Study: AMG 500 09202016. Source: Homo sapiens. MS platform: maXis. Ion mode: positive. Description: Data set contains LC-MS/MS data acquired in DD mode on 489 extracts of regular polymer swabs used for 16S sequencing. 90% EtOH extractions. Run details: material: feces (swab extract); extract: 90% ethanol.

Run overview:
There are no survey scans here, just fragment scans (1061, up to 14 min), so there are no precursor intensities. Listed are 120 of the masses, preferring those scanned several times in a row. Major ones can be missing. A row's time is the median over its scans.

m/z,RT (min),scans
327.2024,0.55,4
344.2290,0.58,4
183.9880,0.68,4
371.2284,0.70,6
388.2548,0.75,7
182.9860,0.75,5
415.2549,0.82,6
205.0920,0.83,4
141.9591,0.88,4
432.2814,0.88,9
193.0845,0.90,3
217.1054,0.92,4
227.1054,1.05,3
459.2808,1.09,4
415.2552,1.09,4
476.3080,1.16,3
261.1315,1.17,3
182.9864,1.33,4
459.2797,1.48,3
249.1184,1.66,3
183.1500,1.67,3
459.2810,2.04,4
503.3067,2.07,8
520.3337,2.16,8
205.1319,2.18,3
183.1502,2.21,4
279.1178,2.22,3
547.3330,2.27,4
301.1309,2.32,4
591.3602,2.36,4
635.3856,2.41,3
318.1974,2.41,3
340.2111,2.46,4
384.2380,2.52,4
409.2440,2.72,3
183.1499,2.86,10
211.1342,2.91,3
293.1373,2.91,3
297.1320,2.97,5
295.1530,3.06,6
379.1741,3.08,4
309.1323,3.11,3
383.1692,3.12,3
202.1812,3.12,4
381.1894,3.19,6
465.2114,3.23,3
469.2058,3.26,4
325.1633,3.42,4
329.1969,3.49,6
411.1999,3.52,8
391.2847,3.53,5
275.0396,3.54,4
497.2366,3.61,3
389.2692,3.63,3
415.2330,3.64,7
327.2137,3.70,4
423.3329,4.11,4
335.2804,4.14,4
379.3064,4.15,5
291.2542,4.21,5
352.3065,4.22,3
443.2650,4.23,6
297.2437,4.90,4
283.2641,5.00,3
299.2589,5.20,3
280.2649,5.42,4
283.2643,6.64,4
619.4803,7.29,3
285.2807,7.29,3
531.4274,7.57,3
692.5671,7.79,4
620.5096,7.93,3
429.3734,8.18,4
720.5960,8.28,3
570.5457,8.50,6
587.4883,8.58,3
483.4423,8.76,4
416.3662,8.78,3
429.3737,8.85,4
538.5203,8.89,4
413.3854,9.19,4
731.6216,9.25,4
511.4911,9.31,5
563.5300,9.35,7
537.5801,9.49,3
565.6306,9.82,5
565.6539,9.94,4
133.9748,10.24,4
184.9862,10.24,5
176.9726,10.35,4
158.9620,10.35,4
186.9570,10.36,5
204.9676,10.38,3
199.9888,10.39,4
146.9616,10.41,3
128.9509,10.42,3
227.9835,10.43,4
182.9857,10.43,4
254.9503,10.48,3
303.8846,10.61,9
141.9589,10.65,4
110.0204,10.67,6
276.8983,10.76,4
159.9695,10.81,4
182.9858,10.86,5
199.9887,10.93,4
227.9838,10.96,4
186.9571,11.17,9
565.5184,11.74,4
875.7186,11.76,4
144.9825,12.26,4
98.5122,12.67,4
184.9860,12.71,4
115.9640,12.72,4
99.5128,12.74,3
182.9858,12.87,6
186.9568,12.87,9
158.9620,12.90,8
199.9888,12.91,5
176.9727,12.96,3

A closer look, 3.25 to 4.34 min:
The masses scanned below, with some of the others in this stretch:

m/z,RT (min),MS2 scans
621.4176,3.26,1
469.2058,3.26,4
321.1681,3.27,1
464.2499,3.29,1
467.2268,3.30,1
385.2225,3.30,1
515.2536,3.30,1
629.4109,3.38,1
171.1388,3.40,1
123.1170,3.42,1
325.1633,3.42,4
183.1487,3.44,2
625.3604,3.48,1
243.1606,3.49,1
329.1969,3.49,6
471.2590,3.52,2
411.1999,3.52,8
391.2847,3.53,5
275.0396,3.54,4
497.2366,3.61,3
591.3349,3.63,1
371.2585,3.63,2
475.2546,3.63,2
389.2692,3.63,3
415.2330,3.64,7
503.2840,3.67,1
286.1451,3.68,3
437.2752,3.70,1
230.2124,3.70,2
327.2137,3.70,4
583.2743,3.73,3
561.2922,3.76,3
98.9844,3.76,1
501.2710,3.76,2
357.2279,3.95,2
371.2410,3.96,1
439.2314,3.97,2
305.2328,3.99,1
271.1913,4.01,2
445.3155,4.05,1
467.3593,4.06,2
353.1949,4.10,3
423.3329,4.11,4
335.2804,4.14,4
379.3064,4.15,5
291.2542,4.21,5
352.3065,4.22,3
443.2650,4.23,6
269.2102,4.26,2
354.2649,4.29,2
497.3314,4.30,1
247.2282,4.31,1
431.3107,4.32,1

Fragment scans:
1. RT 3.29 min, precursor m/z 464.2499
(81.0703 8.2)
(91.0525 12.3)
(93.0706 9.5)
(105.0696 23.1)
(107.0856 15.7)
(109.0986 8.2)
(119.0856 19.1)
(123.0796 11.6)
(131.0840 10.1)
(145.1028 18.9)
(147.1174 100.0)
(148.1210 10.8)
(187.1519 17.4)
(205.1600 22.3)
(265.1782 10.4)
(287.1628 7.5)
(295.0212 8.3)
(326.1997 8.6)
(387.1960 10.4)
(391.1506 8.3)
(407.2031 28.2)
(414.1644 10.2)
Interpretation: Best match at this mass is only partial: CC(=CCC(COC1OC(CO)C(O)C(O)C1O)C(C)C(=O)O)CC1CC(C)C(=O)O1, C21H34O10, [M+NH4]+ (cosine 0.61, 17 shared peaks). Low-mass fragments fit 147.1174 C11H15+, 119.0856 C9H11+, 107.0856 C8H11+, 105.0696 C8H9+, 93.0706 C7H9+, 81.0703 C6H9+.

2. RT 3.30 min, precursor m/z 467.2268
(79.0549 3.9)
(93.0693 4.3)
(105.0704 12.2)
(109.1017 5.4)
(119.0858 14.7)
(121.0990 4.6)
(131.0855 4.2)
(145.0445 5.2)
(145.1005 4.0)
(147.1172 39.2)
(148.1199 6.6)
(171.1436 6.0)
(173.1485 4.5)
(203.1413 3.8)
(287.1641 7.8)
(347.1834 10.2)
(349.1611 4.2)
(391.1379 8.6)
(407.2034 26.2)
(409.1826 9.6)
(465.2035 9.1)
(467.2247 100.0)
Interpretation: Ion formula probably C24H35O9+.
Fragment ions:
79.0549: C6H7+
93.0693: C7H9+
105.0704: C8H9+
109.1017: C8H13+
119.0858: C9H11+
131.0855: C10H11+
145.1005: C11H13+
147.1172: C11H15+
287.1641: C18H23O3+ (C6H12O6 lost)
347.1834: C20H27O5+ (C4H8O4 lost)
467.2247: C24H35O9+ precursor

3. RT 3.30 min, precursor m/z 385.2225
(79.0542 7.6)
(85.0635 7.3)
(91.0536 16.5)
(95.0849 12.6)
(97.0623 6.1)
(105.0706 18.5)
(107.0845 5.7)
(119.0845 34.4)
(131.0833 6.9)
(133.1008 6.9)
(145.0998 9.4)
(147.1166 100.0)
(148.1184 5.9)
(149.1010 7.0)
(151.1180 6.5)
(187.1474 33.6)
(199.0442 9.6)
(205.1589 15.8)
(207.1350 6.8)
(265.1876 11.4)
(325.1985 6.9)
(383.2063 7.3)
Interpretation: C20H33O7+; most likely C20H32O7 as [M+H]+. No structure assigned.
Fragment ions:
79.0542: C6H7+
91.0536: C7H7+
95.0849: C7H11+
105.0706: C8H9+
133.1008: C10H13+
147.1166: C11H15+
187.1474: C14H19+ (C6H14O7 lost)
205.1589: C14H21O+ (C6H12O6 lost)

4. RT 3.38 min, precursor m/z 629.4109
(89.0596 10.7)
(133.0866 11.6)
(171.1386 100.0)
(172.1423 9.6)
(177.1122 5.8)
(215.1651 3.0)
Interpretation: Tentatively CCCCCCCC(=O)OCCOCCOCCOCCOCCOCCOCCOCCOCCOCCOCCO (C30H60O13, [M+H]+). Likely class: Fatty Acyls.
Candidates for C30H60O13 [M+H]+, with the chance of each:
CCCCCCCC(=O)OCCOCCOCCOCCOCCOCCOCCOCCOCCOCCOCCO, p=68%
CCCCC(CC)C(=O)OCCOCCOCCOCCOCCOCCOCCOCCOCCOCCOCCO, p=7%
other, p=25%
Fragment ions:
89.0596: C4H9O2+
133.0866: C6H13O3+
171.1386: C10H19O2+
177.1122: C8H17O4+

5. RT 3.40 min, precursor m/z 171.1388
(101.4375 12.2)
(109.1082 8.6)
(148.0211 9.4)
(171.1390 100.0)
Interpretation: Ion formula probably C10H19O2+. This scan alone may not settle the call.

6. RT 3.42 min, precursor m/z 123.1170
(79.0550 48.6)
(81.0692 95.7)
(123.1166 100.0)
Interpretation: The ion is C9H15+.
Fragment ions:
79.0550: C6H7+ (C3H8 lost)
81.0692: C6H9+ (C3H6 lost)
123.1166: C9H15+ precursor

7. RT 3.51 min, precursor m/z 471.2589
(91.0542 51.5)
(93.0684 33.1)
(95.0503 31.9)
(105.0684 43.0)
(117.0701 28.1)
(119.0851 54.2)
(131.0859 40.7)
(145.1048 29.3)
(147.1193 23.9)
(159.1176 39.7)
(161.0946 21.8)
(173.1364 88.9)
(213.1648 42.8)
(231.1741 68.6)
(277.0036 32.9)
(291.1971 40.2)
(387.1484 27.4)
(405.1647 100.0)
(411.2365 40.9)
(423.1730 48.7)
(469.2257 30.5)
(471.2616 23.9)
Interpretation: The ion is C24H39O9+. This scan alone may not settle the call.

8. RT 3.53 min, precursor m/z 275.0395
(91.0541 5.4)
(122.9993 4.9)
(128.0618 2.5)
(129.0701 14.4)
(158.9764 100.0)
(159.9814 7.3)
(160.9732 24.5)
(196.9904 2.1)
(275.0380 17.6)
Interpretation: Ion formula probably C16H13Cl2+.
Fragment ions:
91.0541: C7H7+ (C9H6Cl2 lost)
122.9993: C7H4Cl+ (C9H9Cl lost)
129.0701: C10H9+ (C6H4Cl2 lost)
158.9764: C7H5Cl2+ (C9H8 lost)
275.0380: C16H13Cl2+ precursor

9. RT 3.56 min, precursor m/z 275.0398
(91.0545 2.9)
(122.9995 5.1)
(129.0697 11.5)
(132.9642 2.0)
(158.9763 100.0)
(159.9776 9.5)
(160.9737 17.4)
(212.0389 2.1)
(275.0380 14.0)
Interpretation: Ion formula probably C16H13Cl2+.
Fragment ions:
122.9995: C7H4Cl+ (C9H9Cl lost)
129.0697: C10H9+ (C6H4Cl2 lost)
158.9763: C7H5Cl2+ (C9H8 lost)
275.0380: C16H13Cl2+ precursor

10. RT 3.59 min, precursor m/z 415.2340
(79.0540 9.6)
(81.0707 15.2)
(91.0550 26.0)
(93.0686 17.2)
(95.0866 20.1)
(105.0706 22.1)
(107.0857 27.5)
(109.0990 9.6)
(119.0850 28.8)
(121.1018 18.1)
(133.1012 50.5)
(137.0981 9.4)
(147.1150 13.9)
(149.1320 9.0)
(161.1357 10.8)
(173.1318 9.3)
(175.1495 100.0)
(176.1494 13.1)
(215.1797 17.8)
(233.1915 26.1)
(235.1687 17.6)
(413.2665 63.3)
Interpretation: C21H35O8+; most likely C21H34O8 as [M+H]+. No structure assigned.
Fragment ions:
79.0540: C6H7+
81.0707: C6H9+
91.0550: C7H7+
95.0866: C7H11+
105.0706: C8H9+
107.0857: C8H11+
119.0850: C9H11+
121.1018: C9H13+
133.1012: C10H13+
149.1320: C11H17+
173.1318: C13H17+
175.1495: C13H19+
215.1797: C16H23+
233.1915: C16H25O+ (C5H10O7 lost)
235.1687: C15H23O2+ (C6H12O6 lost)

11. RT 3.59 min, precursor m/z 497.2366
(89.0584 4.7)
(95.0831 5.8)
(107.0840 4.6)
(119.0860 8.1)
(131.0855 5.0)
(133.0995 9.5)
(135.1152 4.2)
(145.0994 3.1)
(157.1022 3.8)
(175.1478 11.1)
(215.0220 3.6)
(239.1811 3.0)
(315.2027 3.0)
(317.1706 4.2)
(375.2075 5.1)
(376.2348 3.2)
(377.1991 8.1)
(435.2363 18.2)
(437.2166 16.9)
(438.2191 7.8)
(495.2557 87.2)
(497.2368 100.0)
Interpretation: Ion formula probably C23H38NaO10+.

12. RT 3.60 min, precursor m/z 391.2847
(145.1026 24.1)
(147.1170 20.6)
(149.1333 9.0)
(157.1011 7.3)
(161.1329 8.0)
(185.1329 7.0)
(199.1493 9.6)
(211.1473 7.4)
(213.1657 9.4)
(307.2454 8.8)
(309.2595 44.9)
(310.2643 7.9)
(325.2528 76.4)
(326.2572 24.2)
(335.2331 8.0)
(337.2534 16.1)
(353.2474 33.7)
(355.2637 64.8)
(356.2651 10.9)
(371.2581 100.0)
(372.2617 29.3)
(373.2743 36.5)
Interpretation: The ion is C24H39O4+. Likely class: Steroids and steroid derivatives.
Fragment ions:
147.1170: C11H15+
149.1333: C11H17+
157.1011: C12H13+
161.1329: C12H17+
185.1329: C14H17+
199.1493: C15H19+ (C9H20O4 lost)
211.1473: C16H19+
309.2595: C23H33+
325.2528: C23H33O+
337.2534: C24H33O+ (3 H2O lost)
355.2637: C24H35O2+ (2 H2O lost)
373.2743: C24H37O3+ (H2O lost)

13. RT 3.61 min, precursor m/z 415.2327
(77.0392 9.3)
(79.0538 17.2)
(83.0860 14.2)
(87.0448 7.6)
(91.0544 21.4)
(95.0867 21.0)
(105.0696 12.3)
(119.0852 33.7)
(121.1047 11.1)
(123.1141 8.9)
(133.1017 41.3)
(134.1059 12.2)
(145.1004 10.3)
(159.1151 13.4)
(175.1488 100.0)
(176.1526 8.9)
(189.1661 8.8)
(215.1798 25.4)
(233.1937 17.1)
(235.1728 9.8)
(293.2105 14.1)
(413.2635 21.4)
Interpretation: C21H35O8+; most likely C21H34O8 as [M+H]+. No structure assigned.
Fragment ions:
77.0392: C6H5+
79.0538: C6H7+
83.0860: C6H11+
87.0448: C4H7O2+
91.0544: C7H7+
95.0867: C7H11+
105.0696: C8H9+
119.0852: C9H11+
133.1017: C10H13+
145.1004: C11H13+
175.1488: C13H19+
215.1798: C16H23+
293.2105: C18H29O3+ (C3H6O5 lost)

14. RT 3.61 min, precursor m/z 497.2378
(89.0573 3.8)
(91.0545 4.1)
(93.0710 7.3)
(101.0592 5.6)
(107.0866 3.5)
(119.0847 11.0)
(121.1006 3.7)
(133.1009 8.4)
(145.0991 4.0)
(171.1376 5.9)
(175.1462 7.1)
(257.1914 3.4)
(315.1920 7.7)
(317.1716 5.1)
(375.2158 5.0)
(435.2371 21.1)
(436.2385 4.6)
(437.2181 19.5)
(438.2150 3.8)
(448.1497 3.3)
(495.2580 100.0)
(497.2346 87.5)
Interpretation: Ion formula probably C23H38NaO10+.

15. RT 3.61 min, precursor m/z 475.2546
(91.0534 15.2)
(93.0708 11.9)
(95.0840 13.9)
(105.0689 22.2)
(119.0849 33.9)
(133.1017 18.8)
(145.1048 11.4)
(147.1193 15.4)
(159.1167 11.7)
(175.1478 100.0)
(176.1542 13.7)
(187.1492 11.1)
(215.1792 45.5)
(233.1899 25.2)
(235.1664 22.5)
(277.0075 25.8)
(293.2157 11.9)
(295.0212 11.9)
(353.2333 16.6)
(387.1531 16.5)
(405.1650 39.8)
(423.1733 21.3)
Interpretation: Ion formula probably C23H39O10+. This scan alone may not settle the call.
Fragment ions:
91.0534: C7H7+
93.0708: C7H9+
105.0689: C8H9+
119.0849: C9H11+
133.1017: C10H13+
159.1167: C12H15+
175.1478: C13H19+
187.1492: C14H19+
215.1792: C16H23+
233.1899: C16H25O+
353.2333: C20H33O5+ (C3H6O5 lost)

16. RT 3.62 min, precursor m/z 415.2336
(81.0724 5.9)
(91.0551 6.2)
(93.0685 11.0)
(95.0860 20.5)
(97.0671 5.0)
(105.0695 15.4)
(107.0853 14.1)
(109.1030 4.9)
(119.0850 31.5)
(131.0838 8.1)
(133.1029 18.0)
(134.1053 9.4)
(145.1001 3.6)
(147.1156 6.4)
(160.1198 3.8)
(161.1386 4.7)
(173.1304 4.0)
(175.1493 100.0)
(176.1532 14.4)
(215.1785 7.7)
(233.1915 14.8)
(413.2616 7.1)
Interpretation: C21H35O8+; most likely C21H34O8 as [M+H]+. No structure assigned.
Candidates for C21H34O8 [M+H]+, with the chance of each:
CC(=O)OC(C)C=CC1=C(C)CC(OC2OC(CO)C(O)C(O)C2O)CC1(C)C (in silico), p=11%
other, p=89%
Fragment ions:
91.0551: C7H7+
95.0860: C7H11+
105.0695: C8H9+
107.0853: C8H11+
119.0850: C9H11+
175.1493: C13H19+
215.1785: C16H23+
233.1915: C16H25O+ (C5H10O7 lost)

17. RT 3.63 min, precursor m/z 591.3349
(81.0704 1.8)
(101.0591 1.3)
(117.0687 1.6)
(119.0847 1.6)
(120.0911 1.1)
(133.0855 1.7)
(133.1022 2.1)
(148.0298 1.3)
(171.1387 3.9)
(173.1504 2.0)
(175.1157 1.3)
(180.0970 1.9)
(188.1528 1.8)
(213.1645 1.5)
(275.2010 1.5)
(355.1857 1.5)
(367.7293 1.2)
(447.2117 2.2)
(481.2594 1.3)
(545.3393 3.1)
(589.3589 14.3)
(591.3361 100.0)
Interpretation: Low-mass fragments fit 171.1387 C10H19O2+, 133.1022 C10H13+, 81.0704 C6H9+.

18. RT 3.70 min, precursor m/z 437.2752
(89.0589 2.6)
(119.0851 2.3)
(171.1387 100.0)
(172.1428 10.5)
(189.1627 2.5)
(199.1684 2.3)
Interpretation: Ion formula probably C21H41O9+.
Fragment ions:
171.1387: C10H19O2+

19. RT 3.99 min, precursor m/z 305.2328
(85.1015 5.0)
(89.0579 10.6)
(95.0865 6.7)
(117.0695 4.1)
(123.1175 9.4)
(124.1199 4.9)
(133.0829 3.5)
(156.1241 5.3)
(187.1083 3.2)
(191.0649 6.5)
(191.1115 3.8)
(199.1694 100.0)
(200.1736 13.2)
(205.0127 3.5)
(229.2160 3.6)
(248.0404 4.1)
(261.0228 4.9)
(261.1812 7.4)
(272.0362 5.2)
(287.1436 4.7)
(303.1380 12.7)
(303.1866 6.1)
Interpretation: C16H33O5+; most likely C16H32O5 as [M+H]+. No structure assigned.
Candidates for C16H32O5 [M+H]+, with the chance of each:
2-[2-(2-hydroxyethoxy)ethoxy]ethyl decanoate, CCCCCCCCCC(=O)OCCOCCOCCO, p=43%
2-[2-[2-[2-[(E)-oct-1-enoxy]ethoxy]ethoxy]ethoxy]ethanol, CCCCCCC=COCCOCCOCCOCCO, p=4%
other, p=53%
Fragment ions:
85.1015: C6H13+
95.0865: C7H11+
117.0695: C9H9+
123.1175: C9H15+
199.1694: C12H23O2+ (C4H10O3 lost)

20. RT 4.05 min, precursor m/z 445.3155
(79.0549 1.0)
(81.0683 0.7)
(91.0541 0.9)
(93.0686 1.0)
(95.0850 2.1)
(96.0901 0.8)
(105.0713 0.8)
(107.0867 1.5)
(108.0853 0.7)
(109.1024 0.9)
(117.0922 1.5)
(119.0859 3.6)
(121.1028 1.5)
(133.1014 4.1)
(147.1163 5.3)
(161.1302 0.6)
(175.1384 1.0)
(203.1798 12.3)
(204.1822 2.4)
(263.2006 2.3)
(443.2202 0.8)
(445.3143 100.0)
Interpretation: [M+Na]+ of C22H46O7; a weak lead is CCCCCCCCCCOCCOCCOCCOCCOCCOCCO or something close to it. Likely class: Organooxygen compounds. This ion alone may not settle the call.
Fragment ions:
79.0549: C6H7+
91.0541: C7H7+
95.0850: C7H11+
107.0867: C8H11+
117.0922: C6H13O2+
119.0859: C9H11+
133.1014: C10H13+
147.1163: C11H15+
203.1798: C15H23+
445.3143: C22H46NaO7+ precursor

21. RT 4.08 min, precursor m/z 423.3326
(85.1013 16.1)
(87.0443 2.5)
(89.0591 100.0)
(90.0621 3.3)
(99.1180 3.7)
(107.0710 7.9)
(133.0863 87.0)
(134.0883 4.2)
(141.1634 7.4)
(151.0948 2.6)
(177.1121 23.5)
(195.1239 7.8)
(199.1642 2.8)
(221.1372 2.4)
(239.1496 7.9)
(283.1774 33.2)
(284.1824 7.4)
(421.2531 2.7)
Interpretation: Appears at about the same time as scan 20, and together they fit one molecule, C22H46O7, as [M+Na]+ there and [M+H]+ here. [M+H]+ of C22H46O7; a weak lead is CCCCCCCCCCOCCOCCOCCOCCOCCOCCO or something close to it. Likely class: Organooxygen compounds.
Fragment ions:
85.1013: C6H13+
89.0591: C4H9O2+
107.0710: C4H11O3+
133.0863: C6H13O3+
141.1634: C10H21+
177.1121: C8H17O4+
195.1239: C8H19O5+
239.1496: C10H23O6+ (C12H24O lost)
283.1774: C12H27O7+ (C10H20 lost)

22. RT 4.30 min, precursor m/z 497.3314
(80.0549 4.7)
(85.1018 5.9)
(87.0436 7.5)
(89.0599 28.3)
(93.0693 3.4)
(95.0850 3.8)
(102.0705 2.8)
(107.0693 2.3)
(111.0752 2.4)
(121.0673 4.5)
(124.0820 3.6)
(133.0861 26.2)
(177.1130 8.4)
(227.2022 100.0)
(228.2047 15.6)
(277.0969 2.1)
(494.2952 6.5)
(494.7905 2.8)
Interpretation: Low-mass fragments fit 89.0599 C4H9O2+, 87.0436 C4H7O2+, 85.1018 C6H13+. Commonly read as 89.0599 (polyethylene glycol unit), though other structures fit.

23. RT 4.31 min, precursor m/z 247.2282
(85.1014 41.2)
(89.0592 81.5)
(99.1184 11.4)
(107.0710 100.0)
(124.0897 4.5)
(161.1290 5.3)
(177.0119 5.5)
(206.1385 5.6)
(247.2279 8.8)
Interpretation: [M+H]+ of C14H30O3; a weak lead is 2-(2-decoxyethoxy)ethanol, CCCCCCCCCCOCCOCCO or something close to it. Likely class: Organooxygen compounds.
Fragment ions:
85.1014: C6H13+ (C8H18O3 lost)
107.0710: C4H11O3+ (C10H20 lost)
247.2279: C14H31O3+ precursor

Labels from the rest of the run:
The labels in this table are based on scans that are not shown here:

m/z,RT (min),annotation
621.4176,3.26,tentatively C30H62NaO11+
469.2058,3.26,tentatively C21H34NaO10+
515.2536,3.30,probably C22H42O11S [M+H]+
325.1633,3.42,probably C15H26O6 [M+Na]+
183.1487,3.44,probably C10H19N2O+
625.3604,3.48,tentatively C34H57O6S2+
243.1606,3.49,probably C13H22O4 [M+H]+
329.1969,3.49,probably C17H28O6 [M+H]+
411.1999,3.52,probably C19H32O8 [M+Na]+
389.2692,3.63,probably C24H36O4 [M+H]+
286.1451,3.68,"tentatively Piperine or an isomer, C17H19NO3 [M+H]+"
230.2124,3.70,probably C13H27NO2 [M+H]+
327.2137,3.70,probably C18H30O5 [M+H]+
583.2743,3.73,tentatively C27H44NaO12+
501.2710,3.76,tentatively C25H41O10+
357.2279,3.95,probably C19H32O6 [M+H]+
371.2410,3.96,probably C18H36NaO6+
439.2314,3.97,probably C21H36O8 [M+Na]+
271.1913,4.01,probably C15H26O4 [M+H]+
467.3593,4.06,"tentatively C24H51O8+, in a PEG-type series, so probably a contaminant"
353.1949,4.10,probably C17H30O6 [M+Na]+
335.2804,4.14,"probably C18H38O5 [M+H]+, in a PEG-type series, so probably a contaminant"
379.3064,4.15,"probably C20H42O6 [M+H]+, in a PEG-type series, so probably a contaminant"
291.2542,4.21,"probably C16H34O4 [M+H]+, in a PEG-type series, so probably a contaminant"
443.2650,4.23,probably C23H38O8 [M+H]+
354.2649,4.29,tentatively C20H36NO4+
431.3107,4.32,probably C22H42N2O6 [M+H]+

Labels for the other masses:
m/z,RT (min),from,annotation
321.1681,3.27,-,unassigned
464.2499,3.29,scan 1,unassigned
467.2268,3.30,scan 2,tentatively C24H35O9+
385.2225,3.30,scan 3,probably C20H32O7 [M+H]+
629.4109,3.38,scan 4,"tentatively CCCCCCCC(=O)OCCOCCOCCOCCOCCOCCOCCOCCOCCOCCOCCO, C30H60O13 [M+H]+, usually a lab contaminant"
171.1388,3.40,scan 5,tentatively C10H19O2+
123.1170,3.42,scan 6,C9H15+
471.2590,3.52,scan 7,probably C24H39O9+
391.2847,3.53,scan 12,C24H39O4+
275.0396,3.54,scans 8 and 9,tentatively C16H13Cl2+
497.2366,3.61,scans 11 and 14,tentatively C23H38NaO10+
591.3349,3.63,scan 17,unassigned
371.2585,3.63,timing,probably [M+H-H2O]+ of the molecule that gives 389.2692 (C24H36O4)
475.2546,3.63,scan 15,tentatively C23H39O10+
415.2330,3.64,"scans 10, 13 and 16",probably C21H34O8 [M+H]+
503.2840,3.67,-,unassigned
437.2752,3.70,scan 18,tentatively C21H41O9+
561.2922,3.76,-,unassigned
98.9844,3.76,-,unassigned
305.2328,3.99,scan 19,probably C16H32O5 [M+H]+
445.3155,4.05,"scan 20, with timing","probably [M+Na]+ of the molecule that gives 423.3329 (tentatively CCCCCCCCCCOCCOCCOCCOCCOCCOCCO or an isomer), usually a lab contaminant"
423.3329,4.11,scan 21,"tentatively CCCCCCCCCCOCCOCCOCCOCCOCCOCCO or an isomer, C22H46O7 [M+H]+, usually a lab contaminant"
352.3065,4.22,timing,"probably [M+NH4]+ of the molecule that gives 335.2804 (C18H38O5), in a PEG-type series, so probably a contaminant"
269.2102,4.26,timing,"probably [M+Na]+ of the molecule that gives 247.2282 (tentatively 2-(2-decoxyethoxy)ethanol or an isomer), usually a lab contaminant"
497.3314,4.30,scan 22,unassigned
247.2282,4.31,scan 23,"tentatively 2-(2-decoxyethoxy)ethanol or an isomer, C14H30O3 [M+H]+, usually a lab contaminant"

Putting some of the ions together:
- At 3.63 min, 2 masses probably come from one molecule, C24H36O4: 389.2692 [M+H]+ and 371.2585 [M+H-H2O]+.
- At 4.11 min, 2 masses probably come from one molecule, tentatively CCCCCCCCCCOCCOCCOCCOCCOCCOCCO or an isomer (C22H46O7), usually a lab contaminant: 423.3329 [M+H]+ and 445.3155 [M+Na]+.
- At 4.14 min, 2 masses probably come from one molecule, C18H38O5, in a PEG-type series, so probably a contaminant: 335.2804 [M+H]+ and 352.3065 [M+NH4]+.
- At 4.31 min, 2 masses probably come from one molecule, tentatively 2-(2-decoxyethoxy)ethanol or an isomer (C14H30O3), usually a lab contaminant: 247.2282 [M+H]+ and 269.2102 [M+Na]+.